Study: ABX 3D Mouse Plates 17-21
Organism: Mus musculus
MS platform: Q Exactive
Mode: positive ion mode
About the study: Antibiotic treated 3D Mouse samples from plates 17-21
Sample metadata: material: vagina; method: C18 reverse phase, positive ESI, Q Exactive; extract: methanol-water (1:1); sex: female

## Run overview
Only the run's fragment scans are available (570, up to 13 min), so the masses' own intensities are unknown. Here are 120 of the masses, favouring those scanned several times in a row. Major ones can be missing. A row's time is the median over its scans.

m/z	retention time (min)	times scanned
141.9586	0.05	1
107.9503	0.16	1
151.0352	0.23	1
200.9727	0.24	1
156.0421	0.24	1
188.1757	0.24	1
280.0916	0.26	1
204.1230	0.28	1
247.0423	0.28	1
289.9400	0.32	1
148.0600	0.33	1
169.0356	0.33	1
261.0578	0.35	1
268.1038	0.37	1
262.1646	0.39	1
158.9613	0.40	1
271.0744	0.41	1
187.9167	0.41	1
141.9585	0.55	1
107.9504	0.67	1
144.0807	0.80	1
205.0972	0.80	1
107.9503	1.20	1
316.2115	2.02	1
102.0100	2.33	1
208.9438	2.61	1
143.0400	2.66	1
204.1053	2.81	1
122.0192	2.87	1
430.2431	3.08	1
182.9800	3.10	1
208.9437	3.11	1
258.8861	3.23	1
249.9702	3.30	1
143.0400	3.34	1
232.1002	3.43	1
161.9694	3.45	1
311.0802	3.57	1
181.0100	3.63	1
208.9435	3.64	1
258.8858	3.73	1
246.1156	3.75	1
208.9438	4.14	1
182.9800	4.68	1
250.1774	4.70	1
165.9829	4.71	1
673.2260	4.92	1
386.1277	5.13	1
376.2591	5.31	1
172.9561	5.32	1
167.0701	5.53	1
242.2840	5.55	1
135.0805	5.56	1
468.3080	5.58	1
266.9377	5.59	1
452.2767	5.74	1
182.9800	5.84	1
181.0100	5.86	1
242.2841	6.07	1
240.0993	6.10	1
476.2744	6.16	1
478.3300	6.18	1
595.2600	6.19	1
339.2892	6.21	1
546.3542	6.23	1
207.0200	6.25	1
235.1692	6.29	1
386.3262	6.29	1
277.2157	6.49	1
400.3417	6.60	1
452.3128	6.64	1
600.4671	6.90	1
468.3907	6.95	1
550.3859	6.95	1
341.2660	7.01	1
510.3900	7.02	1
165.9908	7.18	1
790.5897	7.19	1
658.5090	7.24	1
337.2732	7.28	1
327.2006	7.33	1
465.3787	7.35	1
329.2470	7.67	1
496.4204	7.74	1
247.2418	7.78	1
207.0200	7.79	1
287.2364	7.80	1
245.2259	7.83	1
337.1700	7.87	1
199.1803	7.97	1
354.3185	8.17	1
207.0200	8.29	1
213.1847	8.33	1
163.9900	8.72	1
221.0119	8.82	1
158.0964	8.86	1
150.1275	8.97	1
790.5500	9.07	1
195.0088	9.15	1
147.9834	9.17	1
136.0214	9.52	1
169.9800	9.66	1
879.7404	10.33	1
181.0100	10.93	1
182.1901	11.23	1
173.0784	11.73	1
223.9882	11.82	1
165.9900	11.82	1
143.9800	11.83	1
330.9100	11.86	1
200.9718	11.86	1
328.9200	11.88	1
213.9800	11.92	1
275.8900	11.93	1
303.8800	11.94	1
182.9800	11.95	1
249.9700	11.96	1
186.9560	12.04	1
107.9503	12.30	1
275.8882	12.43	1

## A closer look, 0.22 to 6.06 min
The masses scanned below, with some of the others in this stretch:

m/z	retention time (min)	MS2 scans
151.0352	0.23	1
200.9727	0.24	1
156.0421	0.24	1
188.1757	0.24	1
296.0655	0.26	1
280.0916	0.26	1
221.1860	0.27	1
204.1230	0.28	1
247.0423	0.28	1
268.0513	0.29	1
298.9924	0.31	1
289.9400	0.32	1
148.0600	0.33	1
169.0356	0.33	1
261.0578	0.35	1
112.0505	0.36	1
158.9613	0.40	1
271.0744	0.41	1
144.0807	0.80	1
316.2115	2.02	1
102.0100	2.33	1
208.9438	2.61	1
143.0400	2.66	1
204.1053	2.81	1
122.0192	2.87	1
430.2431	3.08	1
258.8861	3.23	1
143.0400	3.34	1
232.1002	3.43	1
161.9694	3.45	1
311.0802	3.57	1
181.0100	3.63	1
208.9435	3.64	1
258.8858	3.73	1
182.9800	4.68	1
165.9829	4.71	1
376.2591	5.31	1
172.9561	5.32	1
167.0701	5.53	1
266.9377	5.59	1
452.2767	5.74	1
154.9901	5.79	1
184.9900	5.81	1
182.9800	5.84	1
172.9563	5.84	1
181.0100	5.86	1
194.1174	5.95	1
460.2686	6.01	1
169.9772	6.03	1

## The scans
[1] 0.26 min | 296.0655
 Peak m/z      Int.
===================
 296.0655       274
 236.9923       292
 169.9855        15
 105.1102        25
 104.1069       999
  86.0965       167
[M+K]+ of C8H20NO6P, probably Glycero-3-phosphocholine, C[N+](C)(C)CCOP(=O)([O-])OCC(O)CO. Estimated probability 0.87. Class: Glycerophospholipids.
Peak assignments: 86.0965: C5H12N+; 104.1069: C5H14NO+ choline; 236.9923: C5H11KO6P+ (*CCOP(=O)([O-])OCC(O)CO); 296.0655: precursor
Ranked candidates for C8H20NO6P [M+K]+: 0.87 Glycero-3-phosphocholine, C[N+](C)(C)CCOP(=O)([O-])OCC(O)CO; 0.13 none of these

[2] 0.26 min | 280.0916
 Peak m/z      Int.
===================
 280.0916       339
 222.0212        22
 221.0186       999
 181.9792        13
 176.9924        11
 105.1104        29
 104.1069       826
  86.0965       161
Appears at about the same time as scan 1, and together they fit one molecule, C8H20NO6P, as [M+K]+ there and [M+Na]+ here. Best structure, with high confidence: Glycero-3-phosphocholine, C[N+](C)(C)CCOP(=O)([O-])OCC(O)CO (C8H20NO6P, [M+Na]+). Estimated probability 0.98. Class: Glycerophospholipids.
Peak assignments: 86.0965: C5H12N+; 104.1069: C5H14NO+ choline; 221.0186: C5H11NaO6P+ (*CCOP(=O)([O-])OCC(O)CO); 280.0916: precursor
Ranked candidates for C8H20NO6P [M+Na]+: 0.98 Glycero-3-phosphocholine, C[N+](C)(C)CCOP(=O)([O-])OCC(O)CO; 0.02 none of these

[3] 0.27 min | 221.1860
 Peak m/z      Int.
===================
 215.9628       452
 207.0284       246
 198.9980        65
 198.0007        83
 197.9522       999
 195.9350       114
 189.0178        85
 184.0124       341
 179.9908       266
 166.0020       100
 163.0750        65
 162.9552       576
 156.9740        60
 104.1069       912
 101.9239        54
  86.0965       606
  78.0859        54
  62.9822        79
Not annotated.

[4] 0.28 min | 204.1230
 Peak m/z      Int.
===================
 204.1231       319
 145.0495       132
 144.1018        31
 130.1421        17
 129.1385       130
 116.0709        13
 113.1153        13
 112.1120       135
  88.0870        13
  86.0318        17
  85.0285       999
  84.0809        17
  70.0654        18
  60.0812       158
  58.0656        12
Tentatively Acetylcarnitine, CC(=O)OC(CC(=O)O)C[N+](C)(C)C or a related isomer (C9H18NO4, [M]+). Estimated probability 0.70.
Peak assignments: 60.0812: C3H10N+; 85.0285: C4H5O2+; 112.1120: C7H14N+ loss of C2H4O4; 145.0495: C6H9O4+ loss of C3H9N; 204.1231: precursor

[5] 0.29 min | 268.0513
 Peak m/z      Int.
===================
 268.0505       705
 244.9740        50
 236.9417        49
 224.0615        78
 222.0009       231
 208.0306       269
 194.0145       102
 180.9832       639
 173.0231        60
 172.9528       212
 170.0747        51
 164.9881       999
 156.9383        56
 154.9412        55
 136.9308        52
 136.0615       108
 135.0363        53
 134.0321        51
[M+K]+ of C9H15N3O2S, probably Ergothioneine, C[N+](C)(C)C(Cc1cnc([S-])[nH]1)C(=O)O. Estimated probability 0.72. Class: Carboxylic acids and derivatives. Another ion of the same compound would help confirm this.
Peak assignments: 164.9881: C5H6KN2S+; 170.0747: C7H12N3S+ loss of C2H3KO2; 180.9832: C5H6KN2OS+ loss of C4H9NO; 194.0145: C6H9KN3S+ loss of C3H6O2; 208.0306: C7H11KN3S+ loss of C2H4O2; 224.0615: C8H15KN3S+ loss of CO2; 268.0505: precursor

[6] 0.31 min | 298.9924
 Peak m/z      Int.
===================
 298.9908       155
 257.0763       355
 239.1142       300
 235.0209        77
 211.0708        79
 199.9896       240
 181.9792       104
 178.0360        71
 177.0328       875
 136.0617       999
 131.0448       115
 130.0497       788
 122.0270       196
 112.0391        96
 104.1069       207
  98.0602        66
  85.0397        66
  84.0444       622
Unassigned.

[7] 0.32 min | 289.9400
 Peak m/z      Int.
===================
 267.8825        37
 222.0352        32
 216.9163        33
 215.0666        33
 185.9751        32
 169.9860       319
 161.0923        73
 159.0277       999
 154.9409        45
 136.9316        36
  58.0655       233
No annotation.

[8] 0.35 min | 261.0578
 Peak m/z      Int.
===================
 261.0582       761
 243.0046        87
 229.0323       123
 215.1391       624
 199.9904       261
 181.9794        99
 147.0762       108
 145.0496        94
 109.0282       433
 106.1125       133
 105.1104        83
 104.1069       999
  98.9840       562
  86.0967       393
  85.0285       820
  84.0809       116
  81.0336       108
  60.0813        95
Losses from the precursor: CH4O to 229.0323.

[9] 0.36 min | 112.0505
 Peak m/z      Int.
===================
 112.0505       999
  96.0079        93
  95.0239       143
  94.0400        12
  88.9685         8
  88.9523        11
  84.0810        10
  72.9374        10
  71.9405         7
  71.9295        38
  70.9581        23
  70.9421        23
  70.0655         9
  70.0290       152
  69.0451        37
[M+H]+ of C4H5N3O, probably Cytosine, N=c1ccnc(O)[nH]1. Estimated probability 0.73. Class: Diazines.
Peak assignments: 69.0451: C3H5N2+ loss of HNCO; 70.0290: C3H4NO+ loss of CH2N2; 94.0400: C4H4N3+ loss of H2O; 95.0239: C4H3N2O+ loss of NH3; 112.0505: precursor
Ranked candidates for C4H5N3O [M+H]+: 0.73 Cytosine, N=c1ccnc(O)[nH]1; 0.04 Isocytosine, Nc1nc(=O)cc[nH]1; 0.23 none of these

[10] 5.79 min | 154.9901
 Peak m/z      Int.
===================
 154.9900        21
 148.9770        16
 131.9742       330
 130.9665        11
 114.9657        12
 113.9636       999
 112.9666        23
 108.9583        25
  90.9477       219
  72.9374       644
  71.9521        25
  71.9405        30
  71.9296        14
Likely inorganic or metal-containing ion. Estimated probability 0.80.

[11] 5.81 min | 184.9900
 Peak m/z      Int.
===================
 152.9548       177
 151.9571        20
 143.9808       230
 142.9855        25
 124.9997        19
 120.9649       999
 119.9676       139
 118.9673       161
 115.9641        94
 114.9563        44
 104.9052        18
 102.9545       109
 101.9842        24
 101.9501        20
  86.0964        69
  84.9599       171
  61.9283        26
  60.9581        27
Likely inorganic or metal-containing ion. Estimated probability 0.80.

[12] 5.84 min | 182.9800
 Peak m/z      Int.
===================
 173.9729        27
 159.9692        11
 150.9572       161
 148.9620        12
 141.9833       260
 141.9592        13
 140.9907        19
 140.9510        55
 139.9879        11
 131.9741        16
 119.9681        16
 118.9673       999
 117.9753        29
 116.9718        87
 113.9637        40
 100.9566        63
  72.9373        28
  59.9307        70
Likely inorganic or metal-containing ion. Estimated probability 0.80.

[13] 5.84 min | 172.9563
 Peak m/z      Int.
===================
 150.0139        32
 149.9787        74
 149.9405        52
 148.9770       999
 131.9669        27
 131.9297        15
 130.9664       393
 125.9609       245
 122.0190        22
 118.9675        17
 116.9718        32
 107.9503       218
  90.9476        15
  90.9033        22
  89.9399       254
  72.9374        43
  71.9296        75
Likely inorganic or metal-containing ion. Estimated probability 0.80.

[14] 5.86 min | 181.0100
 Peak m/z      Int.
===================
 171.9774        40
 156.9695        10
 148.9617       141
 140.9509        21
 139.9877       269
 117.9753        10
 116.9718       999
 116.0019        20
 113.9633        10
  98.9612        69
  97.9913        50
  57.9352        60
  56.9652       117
Likely inorganic or metal-containing ion. Estimated probability 0.80.

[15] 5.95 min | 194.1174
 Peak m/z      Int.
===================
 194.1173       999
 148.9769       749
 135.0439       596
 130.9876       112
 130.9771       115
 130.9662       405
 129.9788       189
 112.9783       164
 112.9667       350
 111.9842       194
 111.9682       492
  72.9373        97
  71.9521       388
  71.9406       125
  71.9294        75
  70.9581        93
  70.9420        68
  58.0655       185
Ion formula C11H16NO2+; adduct and structure open. Much of the strong signal is not assigned to this ion.

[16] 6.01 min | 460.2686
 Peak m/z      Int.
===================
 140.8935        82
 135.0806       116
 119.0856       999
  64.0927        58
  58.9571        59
Formula candidates: C26H38NO6+, score 0.47.

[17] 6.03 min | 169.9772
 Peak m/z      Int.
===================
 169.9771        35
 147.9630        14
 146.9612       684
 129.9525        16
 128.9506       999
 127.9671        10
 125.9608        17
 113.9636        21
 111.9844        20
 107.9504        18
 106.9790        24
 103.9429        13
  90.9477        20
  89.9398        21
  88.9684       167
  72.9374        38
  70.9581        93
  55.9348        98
Likely inorganic or metal-containing ion. Estimated probability 0.80.

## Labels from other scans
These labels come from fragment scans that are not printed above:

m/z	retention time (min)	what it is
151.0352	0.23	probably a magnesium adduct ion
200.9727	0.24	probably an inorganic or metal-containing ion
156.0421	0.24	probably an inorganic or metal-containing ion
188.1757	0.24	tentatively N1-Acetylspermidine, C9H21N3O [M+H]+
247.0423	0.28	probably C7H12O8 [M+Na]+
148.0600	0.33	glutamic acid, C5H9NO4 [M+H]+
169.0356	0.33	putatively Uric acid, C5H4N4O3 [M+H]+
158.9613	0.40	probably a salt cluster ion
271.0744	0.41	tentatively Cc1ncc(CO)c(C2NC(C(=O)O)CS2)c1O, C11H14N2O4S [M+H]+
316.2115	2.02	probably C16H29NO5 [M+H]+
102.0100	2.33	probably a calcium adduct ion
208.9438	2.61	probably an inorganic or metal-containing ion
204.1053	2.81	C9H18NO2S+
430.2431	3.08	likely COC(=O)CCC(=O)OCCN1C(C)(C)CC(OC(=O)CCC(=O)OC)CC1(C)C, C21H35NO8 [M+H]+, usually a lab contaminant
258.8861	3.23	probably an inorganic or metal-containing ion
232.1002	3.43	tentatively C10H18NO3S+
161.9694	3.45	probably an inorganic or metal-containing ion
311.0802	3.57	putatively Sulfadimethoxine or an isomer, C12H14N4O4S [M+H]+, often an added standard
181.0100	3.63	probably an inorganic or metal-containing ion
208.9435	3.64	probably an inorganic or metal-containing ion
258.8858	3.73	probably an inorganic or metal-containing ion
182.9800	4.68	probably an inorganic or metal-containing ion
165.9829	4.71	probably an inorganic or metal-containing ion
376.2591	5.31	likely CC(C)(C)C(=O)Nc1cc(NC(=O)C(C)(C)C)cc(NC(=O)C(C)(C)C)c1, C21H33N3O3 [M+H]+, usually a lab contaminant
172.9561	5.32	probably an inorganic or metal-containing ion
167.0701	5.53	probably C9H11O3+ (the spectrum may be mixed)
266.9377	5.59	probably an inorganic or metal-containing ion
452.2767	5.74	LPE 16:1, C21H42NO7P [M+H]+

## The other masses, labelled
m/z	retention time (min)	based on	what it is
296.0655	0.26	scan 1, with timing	probably [M+K]+ of the molecule that gives 280.0916 (Glycero-3-phosphocholine)
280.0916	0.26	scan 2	Glycero-3-phosphocholine, C8H20NO6P [M+Na]+
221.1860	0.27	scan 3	no label
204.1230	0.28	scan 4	tentatively Acetylcarnitine or an isomer, C9H18NO4 [M]+
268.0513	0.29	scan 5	likely Ergothioneine, C9H15N3O2S [M+K]+
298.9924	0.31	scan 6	no label
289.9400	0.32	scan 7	no label
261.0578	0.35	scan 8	no label
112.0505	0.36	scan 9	likely Cytosine, C4H5N3O [M+H]+
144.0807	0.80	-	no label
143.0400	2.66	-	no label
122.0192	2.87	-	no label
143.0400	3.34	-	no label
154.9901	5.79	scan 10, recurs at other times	probably an inorganic or metal-containing ion (perhaps background, or a peak's tail)
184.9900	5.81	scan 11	probably an inorganic or metal-containing ion
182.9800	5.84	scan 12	probably an inorganic or metal-containing ion
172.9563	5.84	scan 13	probably an inorganic or metal-containing ion
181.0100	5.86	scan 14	probably an inorganic or metal-containing ion
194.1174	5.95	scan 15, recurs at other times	probably C11H16NO2+ (the spectrum may be mixed) (perhaps background, or a peak's tail)
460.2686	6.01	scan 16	no label
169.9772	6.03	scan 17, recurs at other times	probably an inorganic or metal-containing ion (perhaps background, or a peak's tail)

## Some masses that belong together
- At 0.26 min, 2 masses probably come from one molecule, Glycero-3-phosphocholine (C8H20NO6P): 280.0916 [M+Na]+ and 296.0655 [M+K]+.